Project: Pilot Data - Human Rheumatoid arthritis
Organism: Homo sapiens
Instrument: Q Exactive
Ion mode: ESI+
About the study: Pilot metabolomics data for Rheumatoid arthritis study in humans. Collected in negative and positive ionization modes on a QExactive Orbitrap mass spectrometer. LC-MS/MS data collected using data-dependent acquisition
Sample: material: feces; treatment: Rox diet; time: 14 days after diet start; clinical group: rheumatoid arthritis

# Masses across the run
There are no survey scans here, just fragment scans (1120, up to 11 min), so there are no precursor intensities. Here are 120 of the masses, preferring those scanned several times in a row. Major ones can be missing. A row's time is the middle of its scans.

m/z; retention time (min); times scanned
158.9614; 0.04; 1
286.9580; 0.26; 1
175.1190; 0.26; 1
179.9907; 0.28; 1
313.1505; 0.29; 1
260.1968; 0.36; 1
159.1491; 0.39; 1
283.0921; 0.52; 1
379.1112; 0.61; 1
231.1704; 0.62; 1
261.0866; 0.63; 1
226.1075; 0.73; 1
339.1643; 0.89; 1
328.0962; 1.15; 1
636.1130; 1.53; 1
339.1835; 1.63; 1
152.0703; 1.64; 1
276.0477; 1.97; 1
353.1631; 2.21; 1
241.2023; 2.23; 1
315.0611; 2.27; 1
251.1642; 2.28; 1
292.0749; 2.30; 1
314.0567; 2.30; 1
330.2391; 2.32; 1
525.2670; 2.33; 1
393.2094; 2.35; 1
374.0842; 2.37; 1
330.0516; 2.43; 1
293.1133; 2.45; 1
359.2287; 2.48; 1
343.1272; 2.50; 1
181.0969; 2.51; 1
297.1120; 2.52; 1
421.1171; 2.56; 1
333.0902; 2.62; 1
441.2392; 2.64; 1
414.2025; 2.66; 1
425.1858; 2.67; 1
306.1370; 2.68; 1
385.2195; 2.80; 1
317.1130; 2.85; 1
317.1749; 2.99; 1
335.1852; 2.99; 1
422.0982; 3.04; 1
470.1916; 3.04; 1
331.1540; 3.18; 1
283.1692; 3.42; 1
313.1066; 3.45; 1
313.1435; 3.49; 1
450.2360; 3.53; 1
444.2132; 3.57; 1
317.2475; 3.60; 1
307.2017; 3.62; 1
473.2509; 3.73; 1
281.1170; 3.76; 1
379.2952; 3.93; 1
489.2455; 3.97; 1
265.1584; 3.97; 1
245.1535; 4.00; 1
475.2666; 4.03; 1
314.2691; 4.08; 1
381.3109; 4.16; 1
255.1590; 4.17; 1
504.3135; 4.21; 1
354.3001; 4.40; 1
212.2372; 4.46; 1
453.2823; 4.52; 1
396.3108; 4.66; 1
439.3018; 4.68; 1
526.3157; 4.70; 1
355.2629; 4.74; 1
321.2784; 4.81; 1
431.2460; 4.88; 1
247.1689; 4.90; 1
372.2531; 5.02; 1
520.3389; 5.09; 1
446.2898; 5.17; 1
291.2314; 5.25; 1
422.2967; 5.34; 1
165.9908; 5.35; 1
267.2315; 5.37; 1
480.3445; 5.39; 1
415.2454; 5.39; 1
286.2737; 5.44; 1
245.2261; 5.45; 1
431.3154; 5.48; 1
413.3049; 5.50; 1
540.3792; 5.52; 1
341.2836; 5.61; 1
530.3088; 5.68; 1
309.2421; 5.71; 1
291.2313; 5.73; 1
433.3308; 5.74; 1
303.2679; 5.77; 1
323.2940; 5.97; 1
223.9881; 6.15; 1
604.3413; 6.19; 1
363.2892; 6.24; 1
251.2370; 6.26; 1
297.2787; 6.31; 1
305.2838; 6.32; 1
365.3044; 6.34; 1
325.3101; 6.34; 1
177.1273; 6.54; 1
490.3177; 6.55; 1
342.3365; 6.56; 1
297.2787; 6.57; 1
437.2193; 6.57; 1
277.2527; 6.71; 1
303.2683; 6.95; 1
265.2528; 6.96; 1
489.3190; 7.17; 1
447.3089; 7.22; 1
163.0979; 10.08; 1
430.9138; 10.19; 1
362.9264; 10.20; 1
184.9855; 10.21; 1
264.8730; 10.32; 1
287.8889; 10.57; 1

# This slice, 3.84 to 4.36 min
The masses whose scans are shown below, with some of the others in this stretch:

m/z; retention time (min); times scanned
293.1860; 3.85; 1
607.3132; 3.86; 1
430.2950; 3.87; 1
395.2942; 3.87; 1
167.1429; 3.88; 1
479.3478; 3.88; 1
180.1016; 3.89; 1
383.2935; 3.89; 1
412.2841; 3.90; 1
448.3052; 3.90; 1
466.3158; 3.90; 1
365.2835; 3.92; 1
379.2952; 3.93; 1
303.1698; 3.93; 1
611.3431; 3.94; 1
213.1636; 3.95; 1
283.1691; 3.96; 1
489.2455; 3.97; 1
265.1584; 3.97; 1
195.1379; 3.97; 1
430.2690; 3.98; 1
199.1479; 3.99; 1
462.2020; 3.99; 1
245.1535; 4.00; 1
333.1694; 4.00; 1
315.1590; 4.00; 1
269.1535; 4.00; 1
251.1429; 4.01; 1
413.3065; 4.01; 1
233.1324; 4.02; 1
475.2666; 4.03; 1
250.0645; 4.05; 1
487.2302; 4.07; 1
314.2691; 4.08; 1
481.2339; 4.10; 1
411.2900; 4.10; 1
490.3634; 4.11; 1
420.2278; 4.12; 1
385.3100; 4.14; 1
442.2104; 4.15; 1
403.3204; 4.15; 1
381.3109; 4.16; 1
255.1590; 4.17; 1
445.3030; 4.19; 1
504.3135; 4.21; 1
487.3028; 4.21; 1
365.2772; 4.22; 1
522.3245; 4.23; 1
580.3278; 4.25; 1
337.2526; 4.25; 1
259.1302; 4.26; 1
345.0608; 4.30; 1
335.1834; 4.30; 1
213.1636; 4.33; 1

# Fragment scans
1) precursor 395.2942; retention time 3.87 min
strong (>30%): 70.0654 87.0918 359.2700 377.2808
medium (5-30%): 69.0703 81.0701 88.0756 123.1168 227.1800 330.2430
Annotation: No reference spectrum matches. No confident formula. By mass alone: 123.1168 C9H15+, 88.0756 C4H10NO+, 87.0918 C4H11N2+, 81.0701 C6H9+, 70.0654 C4H8N+, 69.0703 C5H9+. Often a marker: 70.0654 (proline immonium); isomers are possible.

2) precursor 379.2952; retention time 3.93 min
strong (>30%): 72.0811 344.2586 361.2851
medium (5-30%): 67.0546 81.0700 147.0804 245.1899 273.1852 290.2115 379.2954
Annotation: Ion C22H39N2O3+, likely [M+H]+ of C22H38N2O3; structure open. (p = 0.89).
Assigned peaks: 379.2954 = C22H39N2O3+ precursor; 361.2851 = C22H37N2O2+; 344.2586 = C22H34NO2+; 290.2115 = C18H28NO2+; 245.1899 = C17H25O+; 147.0804 = C10H11O+; 81.0700 = C6H9+; 72.0811 = C4H10N+; 67.0546 = C5H7+

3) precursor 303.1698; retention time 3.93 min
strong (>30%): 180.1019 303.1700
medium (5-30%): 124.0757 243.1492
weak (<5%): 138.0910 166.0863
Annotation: Ion C17H23N2O3+, likely [M+H]+ of C17H22N2O3; structure open. (p = 0.91). Class: Tetrapyrroles and derivatives.
Possible structures for C17H22N2O3 [M+H]+ (probability): CCC1=C(C)C(=O)NC1=Cc1[nH]c(C)c(CCC(=O)O)c1C 0.17; CCC1=C(C)C(=O)NC1=Cc1[nH]c(C)c(CC(=O)OC)c1C 0.04; C=CC1=C(C)C(Cc2[nH]cc(CCC(=O)OC)c2C)NC1=O 0.04; something else 0.75
Assigned peaks: 303.1700 = C17H23N2O3+ precursor; 243.1492 = C15H19N2O+; 180.1019 = C10H14NO2+; 124.0757 = C7H10NO+

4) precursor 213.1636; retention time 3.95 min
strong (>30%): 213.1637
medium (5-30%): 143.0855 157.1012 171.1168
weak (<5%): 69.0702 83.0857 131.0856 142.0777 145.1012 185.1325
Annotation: The ion is C16H21+. (p = 1.00).
Assigned peaks: 213.1637 = C16H21+ precursor; 185.1325 = C14H17+; 171.1168 = C13H15+; 157.1012 = C12H13+; 145.1012 = C11H13+; 143.0855 = C11H11+; 131.0856 = C10H11+; 83.0857 = C6H11+; 69.0702 = C5H9+

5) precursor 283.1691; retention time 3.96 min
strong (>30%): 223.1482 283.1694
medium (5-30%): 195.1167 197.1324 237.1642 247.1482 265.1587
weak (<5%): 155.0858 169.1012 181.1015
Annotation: The ion is C19H23O2+. (p = 1.00).
Assigned peaks: 283.1694 = C19H23O2+ precursor; 265.1587 = C19H21O+; 247.1482 = C19H19+; 237.1642 = C18H21+; 223.1482 = C17H19+; 197.1324 = C15H17+; 195.1167 = C15H15+; 181.1015 = C14H13+; 169.1012 = C13H13+

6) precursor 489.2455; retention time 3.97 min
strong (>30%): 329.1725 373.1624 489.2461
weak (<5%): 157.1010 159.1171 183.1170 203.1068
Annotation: Ion C25H38NaO8+, likely [M+Na]+ of C25H38O8; structure open. (p = 0.94).
Possible structures for C25H38O8 [M+Na]+ (probability): CCC(C)(C)C(=O)OC1CC(C(=O)O)C=C2C=CC(C)C(CCC(O)CC(O)CC(=O)O)C21 0.24; something else 0.76
Assigned peaks: 489.2461 = C25H38NaO8+ precursor; 373.1624 = C19H26NaO6+; 329.1725 = C18H26NaO4+

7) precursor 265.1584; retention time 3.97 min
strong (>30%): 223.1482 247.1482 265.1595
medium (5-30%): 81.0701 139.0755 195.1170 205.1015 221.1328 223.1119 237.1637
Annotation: The ion is C19H21O+. (p = 1.00).
Assigned peaks: 265.1595 = C19H21O+ precursor; 247.1482 = C19H19+; 237.1637 = C18H21+; 223.1482 = C17H19+; 223.1119 = C16H15O+; 221.1328 = C17H17+; 205.1015 = C16H13+; 195.1170 = C15H15+; 81.0701 = C6H9+

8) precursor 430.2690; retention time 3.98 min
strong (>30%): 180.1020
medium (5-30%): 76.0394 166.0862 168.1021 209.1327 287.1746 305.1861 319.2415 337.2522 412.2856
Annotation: The ion is C24H36N3O4+. A better scan would help confirm this. (p = 0.90).
Assigned peaks: 337.2522 = C22H31N3+•; 305.1861 = C17H25N2O3+; 287.1746 = C17H23N2O2+; 209.1327 = C16H17+; 180.1020 = C10H14NO2+; 168.1021 = C9H14NO2+; 166.0862 = C9H12NO2+; 76.0394 = C2H6NO2+

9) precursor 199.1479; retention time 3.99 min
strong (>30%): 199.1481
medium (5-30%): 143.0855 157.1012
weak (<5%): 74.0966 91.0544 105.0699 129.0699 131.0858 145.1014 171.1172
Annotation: The ion is C15H19+. (p = 1.00).
Assigned peaks: 199.1481 = C15H19+ precursor; 171.1172 = C13H15+; 157.1012 = C12H13+; 145.1014 = C11H13+; 143.0855 = C11H11+; 131.0858 = C10H11+; 129.0699 = C10H9+; 105.0699 = C8H9+; 91.0544 = C7H7+

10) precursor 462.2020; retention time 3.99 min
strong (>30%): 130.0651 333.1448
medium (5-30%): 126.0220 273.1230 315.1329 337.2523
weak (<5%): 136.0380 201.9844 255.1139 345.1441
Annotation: The ion is C26H28N3O5+. (p = 0.99).
Assigned peaks: 333.1448 = C17H21N2O5+; 315.1329 = C17H19N2O4+; 273.1230 = C15H17N2O3+; 130.0651 = C9H8N+

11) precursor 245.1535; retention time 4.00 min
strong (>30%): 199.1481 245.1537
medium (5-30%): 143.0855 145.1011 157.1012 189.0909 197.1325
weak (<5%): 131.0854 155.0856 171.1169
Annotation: The ion is C16H21O2+. (p = 1.00).
Assigned peaks: 245.1537 = C16H21O2+ precursor; 199.1481 = C15H19+; 197.1325 = C15H17+; 189.0909 = C12H13O2+; 157.1012 = C12H13+; 145.1011 = C11H13+; 143.0855 = C11H11+

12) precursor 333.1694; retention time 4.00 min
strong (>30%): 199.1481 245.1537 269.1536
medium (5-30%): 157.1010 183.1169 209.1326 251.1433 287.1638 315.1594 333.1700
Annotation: The ion is C19H25O5+. (p = 0.99).
Assigned peaks: 333.1700 = C19H25O5+ precursor; 315.1594 = C19H23O4+; 287.1638 = C18H23O3+; 269.1536 = C18H21O2+; 251.1433 = C18H19O+; 245.1537 = C16H21O2+; 209.1326 = C16H17+; 199.1481 = C15H19+; 183.1169 = C14H15+; 157.1010 = C12H13+

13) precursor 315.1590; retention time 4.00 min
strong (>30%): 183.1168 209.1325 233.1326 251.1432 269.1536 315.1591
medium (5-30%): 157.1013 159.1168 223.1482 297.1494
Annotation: The ion is C19H23O4+. (p = 0.99).
Assigned peaks: 315.1591 = C19H23O4+ precursor; 297.1494 = C19H21O3+; 269.1536 = C18H21O2+; 251.1432 = C18H19O+; 233.1326 = C18H17+; 223.1482 = C17H19+; 209.1325 = C16H17+; 183.1168 = C14H15+; 159.1168 = C12H15+; 157.1013 = C12H13+

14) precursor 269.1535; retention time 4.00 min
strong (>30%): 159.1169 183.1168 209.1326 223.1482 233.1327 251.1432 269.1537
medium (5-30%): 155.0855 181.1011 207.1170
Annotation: The ion is C18H21O2+. (p = 0.99).
Assigned peaks: 269.1537 = C18H21O2+ precursor; 251.1432 = C18H19O+; 233.1327 = C18H17+; 223.1482 = C17H19+; 209.1326 = C16H17+; 207.1170 = C16H15+; 183.1168 = C14H15+; 181.1011 = C14H13+; 159.1169 = C12H15+; 155.0855 = C12H11+

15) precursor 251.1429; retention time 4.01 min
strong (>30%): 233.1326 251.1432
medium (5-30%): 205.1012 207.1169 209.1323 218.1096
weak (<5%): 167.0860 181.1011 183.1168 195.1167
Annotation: The ion is C18H19O+. (p = 0.96).
Assigned peaks: 251.1432 = C18H19O+ precursor; 233.1326 = C18H17+; 218.1096 = C17H14+•; 209.1323 = C16H17+; 207.1169 = C16H15+; 205.1012 = C16H13+; 195.1167 = C15H15+; 183.1168 = C14H15+; 181.1011 = C14H13+; 167.0860 = C13H11+

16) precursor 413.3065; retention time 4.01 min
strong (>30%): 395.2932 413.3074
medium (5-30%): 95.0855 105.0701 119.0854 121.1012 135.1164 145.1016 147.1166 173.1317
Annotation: The ion is C27H41O3+. (p = 1.00). Class: Steroids and steroid derivatives.
Assigned peaks: 413.3074 = C27H41O3+ precursor; 395.2932 = C27H39O2+; 173.1317 = C13H17+; 147.1166 = C11H15+; 145.1016 = C11H13+; 135.1164 = C10H15+; 121.1012 = C9H13+; 119.0854 = C9H11+; 105.0701 = C8H9+; 95.0855 = C7H11+

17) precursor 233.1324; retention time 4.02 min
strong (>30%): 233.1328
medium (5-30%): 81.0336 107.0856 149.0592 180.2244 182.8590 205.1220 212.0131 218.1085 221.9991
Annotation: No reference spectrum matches. No confident formula.

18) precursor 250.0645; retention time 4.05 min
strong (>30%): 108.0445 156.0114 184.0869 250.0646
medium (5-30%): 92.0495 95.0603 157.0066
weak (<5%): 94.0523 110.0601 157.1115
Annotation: [M+H]+, C11H11N3O2S, Nc1ccc(S(=O)(=O)Nc2ccccn2)cc1, Sulfapyridine [level 2]. (Benzenoids > Benzene and substituted derivatives).
Assigned peaks: 250.0646 = C11H12N3O2S+ precursor; 184.0869 = C11H10N3+; 157.0066 = C5H5N2O2S+; 156.0114 = C6H6NO2S+; 108.0445 = C6H6NO+; 95.0603 = C5H7N2+; 92.0495 = C6H6N+

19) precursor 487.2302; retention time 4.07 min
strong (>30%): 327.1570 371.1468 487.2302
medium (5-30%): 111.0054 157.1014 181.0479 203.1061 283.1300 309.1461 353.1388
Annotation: Ion C25H36NaO8+, likely [M+Na]+ of C25H36O8; structure open. (p = 0.97).
Assigned peaks: 487.2302 = C25H36NaO8+ precursor; 371.1468 = C19H24NaO6+; 327.1570 = C18H24NaO4+; 309.1461 = C18H22NaO3+; 283.1300 = C16H20NaO3+; 203.1061 = C13H15O2+; 181.0479 = C7H10NaO4+; 157.1014 = C12H13+; 111.0054 = C3H4NaO3+

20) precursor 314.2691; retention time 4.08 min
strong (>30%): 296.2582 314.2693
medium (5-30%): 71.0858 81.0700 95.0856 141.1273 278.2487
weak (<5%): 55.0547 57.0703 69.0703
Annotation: Ion C18H36NO3+, likely [M+H]+ of C18H35NO3; structure open. (p = 0.82).
Possible structures for C18H35NO3 [M+H]+ (probability): Prosopinine, CCC(=O)CCCCCCCCCC1CCC(O)C(CO)N1 0.10; CC1NC(CCCCCCCCCCCC(=O)O)CCC1O 0.06; something else 0.84
Assigned peaks: 314.2693 = C18H36NO3+ precursor; 296.2582 = C18H34NO2+; 278.2487 = C18H32NO+; 141.1273 = C9H17O+; 95.0856 = C7H11+; 81.0700 = C6H9+; 71.0858 = C5H11+; 69.0703 = C5H9+; 57.0703 = C4H9+; 55.0547 = C4H7+

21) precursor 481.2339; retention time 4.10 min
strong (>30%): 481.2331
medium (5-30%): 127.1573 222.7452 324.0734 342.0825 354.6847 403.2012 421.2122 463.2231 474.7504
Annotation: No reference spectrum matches. Candidate ion formulas, none certain: C27H33N2O6+, score 0.44. Mass differences fit H2O to 463.2231, C2H4O2 to 421.2122.

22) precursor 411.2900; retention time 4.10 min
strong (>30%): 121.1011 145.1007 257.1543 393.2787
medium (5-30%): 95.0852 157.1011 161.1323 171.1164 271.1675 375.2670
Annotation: The ion is C27H39O3+. (p = 0.95).
Assigned peaks: 393.2787 = C27H37O2+; 375.2670 = C27H35O+; 257.1543 = C17H21O2+; 171.1164 = C13H15+; 161.1323 = C12H17+; 157.1011 = C12H13+; 145.1007 = C11H13+; 121.1011 = C9H13+; 95.0852 = C7H11+

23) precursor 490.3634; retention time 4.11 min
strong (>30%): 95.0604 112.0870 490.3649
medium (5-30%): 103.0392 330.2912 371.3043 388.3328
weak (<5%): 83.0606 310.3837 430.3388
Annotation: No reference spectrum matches. Candidate ion formulas, none certain: C28H48N3O4+, score 0.75. If right, neutral C28H47N3O4, [M+H]+. Assuming C28H48N3O4+: peaks explained: 388.3328 C24H42N3O+, 330.2912 C21H36N3+, 112.0870 C5H10N3+, 103.0392 C4H7O3+, 95.0604 C5H7N2+, 83.0606 C4H7N2+.

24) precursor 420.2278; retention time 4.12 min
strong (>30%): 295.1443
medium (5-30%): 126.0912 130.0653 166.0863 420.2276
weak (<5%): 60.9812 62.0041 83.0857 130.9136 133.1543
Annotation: Ion formula probably C25H30N3O3+. (p = 0.61).
Assigned peaks: 420.2276 = C25H30N3O3+ precursor; 295.1443 = C18H19N2O2+; 166.0863 = C9H12NO2+; 130.0653 = C9H8N+; 126.0912 = C7H12NO+; 83.0857 = C6H11+

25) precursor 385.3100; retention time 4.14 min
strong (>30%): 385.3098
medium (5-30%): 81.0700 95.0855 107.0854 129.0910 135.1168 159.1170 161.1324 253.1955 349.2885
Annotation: The ion is C26H41O2+. (p = 1.00). Class: Steroids and steroid derivatives.
Assigned peaks: 385.3098 = C26H41O2+ precursor; 349.2885 = C26H37+; 253.1955 = C19H25+; 161.1324 = C12H17+; 159.1170 = C12H15+; 135.1168 = C10H15+; 129.0910 = C7H13O2+; 107.0854 = C8H11+; 95.0855 = C7H11+; 81.0700 = C6H9+

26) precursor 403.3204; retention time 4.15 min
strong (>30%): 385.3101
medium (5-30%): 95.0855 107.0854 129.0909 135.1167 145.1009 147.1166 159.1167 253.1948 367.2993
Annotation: The ion is C26H43O3+. (p = 1.00). Class: Steroids and steroid derivatives.
Assigned peaks: 385.3101 = C26H41O2+; 367.2993 = C26H39O+; 159.1167 = C12H15+; 147.1166 = C11H15+; 145.1009 = C11H13+; 135.1167 = C10H15+; 129.0909 = C7H13O2+; 107.0854 = C8H11+; 95.0855 = C7H11+

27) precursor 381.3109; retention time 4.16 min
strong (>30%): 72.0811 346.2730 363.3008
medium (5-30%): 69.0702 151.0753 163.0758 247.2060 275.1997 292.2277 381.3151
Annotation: Ion C22H41N2O3+, likely [M+H]+ of C22H40N2O3; structure open. (p = 0.92).
Assigned peaks: 381.3151 = C22H41N2O3+ precursor; 363.3008 = C22H39N2O2+; 346.2730 = C22H36NO2+; 292.2277 = C18H30NO2+; 247.2060 = C17H27O+; 163.0758 = C10H11O2+; 151.0753 = C9H11O2+; 72.0811 = C4H10N+; 69.0702 = C5H9+

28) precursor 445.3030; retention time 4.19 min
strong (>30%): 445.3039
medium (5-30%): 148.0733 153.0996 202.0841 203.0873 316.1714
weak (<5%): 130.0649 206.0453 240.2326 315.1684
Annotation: Ion C24H42N2NaO4+, likely [M+Na]+ of C24H42N2O4; structure open. Another ion of the same compound would help confirm this. (p = 0.75).
Assigned peaks: 445.3039 = C24H42N2NaO4+ precursor; 315.1684 = C16H24N2NaO3+; 240.2326 = C15H30NO+; 202.0841 = C10H13NNaO2+; 153.0996 = C6H14N2NaO+; 148.0733 = C7H11NNaO+; 130.0649 = C9H8N+

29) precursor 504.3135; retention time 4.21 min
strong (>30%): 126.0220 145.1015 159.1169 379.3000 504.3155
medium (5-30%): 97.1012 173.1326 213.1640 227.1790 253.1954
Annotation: Level 4: C29H46NO4S+.
Assigned peaks: 504.3155 = C29H46NO4S+ precursor; 379.3000 = C27H39O+; 253.1954 = C19H25+; 227.1790 = C17H23+; 213.1640 = C16H21+; 173.1326 = C13H17+; 159.1169 = C12H15+; 145.1015 = C11H13+; 126.0220 = C2H8NO3S+; 97.1012 = C7H13+

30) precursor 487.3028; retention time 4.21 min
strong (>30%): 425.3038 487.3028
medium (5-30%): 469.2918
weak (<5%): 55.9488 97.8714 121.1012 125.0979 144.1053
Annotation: Ion C27H44NaO6+, likely [M+Na]+ of C27H44O6; structure open. (p = 0.71).
Possible structures for C27H44O6 [M+Na]+ (probability): Ecdysone, CC(C(O)CCC(C)(C)O)C1CCC2(O)C3=CC(=O)C4CC(O)C(O)CC4(C)C3CCC12C 0.31; Ponasterone A, CC(C)CCC(O)C(C)(O)C1CCC2(O)C3=CC(=O)C4CC(O)C(O)CC4(C)C3CCC12C 0.08; Aerocavin, CCCCCCCCCC(O)CC1CC(O)CC(C)=CCC=CCC(CC(=O)O)=CC(=O)O1 0.04; something else 0.57
Assigned peaks: 487.3028 = C27H44NaO6+ precursor; 469.2918 = C27H42NaO5+; 425.3038 = C26H42NaO3+; 121.1012 = C9H13+

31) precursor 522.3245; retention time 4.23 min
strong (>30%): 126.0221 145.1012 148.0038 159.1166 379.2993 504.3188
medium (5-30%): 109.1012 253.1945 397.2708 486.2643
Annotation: Ion formula probably C29H48NO5S+. This spectrum alone may not be enough to confirm it. (p = 0.74).
Assigned peaks: 379.2993 = C27H39O+; 253.1945 = C19H25+; 159.1166 = C12H15+; 145.1012 = C11H13+; 126.0221 = C2H8NO3S+; 109.1012 = C8H13+

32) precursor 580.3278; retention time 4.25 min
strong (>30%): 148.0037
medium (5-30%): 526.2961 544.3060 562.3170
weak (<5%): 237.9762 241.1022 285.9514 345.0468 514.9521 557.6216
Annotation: Tentatively CC(CCCC(C)C1CCC2C3C(O)CC4CC(O)CCC4(C)C3CC(O)C12C)C(=O)NCCS(=O)(=O)O or a related isomer (C29H51NO7S, [M+Na]+). (p = 0.51). Class: Steroids and steroid derivatives.
Assigned peaks: 562.3170 = C29H49NNaO6S+

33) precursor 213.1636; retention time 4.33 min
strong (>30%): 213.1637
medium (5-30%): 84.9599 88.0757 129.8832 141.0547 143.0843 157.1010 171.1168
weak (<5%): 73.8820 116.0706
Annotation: Ion formula probably C16H21+. This spectrum alone may not be enough to confirm it.

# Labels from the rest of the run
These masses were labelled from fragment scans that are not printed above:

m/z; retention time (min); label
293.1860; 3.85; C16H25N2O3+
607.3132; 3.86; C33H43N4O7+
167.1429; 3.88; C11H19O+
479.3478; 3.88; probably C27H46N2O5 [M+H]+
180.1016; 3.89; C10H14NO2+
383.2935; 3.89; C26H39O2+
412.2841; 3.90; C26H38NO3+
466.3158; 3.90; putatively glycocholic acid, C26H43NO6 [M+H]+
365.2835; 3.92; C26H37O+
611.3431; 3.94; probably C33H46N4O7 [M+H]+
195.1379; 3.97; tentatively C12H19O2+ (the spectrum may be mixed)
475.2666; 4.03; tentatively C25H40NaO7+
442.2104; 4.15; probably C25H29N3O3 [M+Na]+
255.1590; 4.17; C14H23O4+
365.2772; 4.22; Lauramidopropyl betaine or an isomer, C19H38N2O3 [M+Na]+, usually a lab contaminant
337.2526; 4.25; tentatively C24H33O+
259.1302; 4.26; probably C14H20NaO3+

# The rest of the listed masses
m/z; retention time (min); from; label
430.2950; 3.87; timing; probably [M+H-2H2O]+ of the molecule that gives 466.3158 (putatively glycocholic acid)
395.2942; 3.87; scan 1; unassigned
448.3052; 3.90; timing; probably [M+H-H2O]+ of the molecule that gives 466.3158 (putatively glycocholic acid)
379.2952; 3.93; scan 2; probably C22H38N2O3 [M+H]+
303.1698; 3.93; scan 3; probably C17H22N2O3 [M+H]+
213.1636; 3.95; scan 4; C16H21+
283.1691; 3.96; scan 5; C19H23O2+
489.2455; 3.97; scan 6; probably C25H38O8 [M+Na]+
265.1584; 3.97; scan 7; C19H21O+
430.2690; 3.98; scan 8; probably C24H36N3O4+
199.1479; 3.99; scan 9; C15H19+
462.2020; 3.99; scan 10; C26H28N3O5+
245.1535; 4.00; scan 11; C16H21O2+
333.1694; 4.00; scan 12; C19H25O5+
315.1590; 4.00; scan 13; C19H23O4+
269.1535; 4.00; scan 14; C18H21O2+
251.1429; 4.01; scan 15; C18H19O+
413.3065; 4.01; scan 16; C27H41O3+
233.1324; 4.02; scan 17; unassigned
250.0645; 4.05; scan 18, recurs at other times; putatively Sulfapyridine, C11H11N3O2S [M+H]+, often an added standard (perhaps background, or a peak's tail)
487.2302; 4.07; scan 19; probably C25H36O8 [M+Na]+
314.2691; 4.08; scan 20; probably C18H35NO3 [M+H]+
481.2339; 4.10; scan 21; unassigned
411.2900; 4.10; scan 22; C27H39O3+
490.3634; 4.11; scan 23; unassigned
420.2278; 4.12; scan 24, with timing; probably [M+H]+ of the molecule that gives 442.2104 (C25H29N3O3)
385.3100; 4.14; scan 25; C26H41O2+
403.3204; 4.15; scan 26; C26H43O3+
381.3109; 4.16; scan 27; probably C22H40N2O3 [M+H]+
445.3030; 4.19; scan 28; probably C24H42N2O4 [M+Na]+
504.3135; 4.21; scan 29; C29H46NO4S+
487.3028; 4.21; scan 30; probably C27H44O6 [M+Na]+
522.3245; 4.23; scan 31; tentatively C29H48NO5S+
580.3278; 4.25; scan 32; tentatively CC(CCCC(C)C1CCC2C3C(O)CC4CC(O)CCC4(C)C3CC(O)C12C)C(=O)NCCS(=O)(=O)O or an isomer, C29H51NO7S [M+Na]+
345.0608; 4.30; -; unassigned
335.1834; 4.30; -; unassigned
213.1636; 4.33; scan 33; tentatively C16H21+

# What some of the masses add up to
- At 3.90 min, 3 masses probably come from one molecule, putatively glycocholic acid (C26H43NO6): 466.3158 [M+H]+, 448.3052 [M+H-H2O]+ and 430.2950 [M+H-2H2O]+.
- At 4.15 min, 2 masses probably come from one molecule, C25H29N3O3: 442.2104 [M+Na]+ and 420.2278 [M+H]+.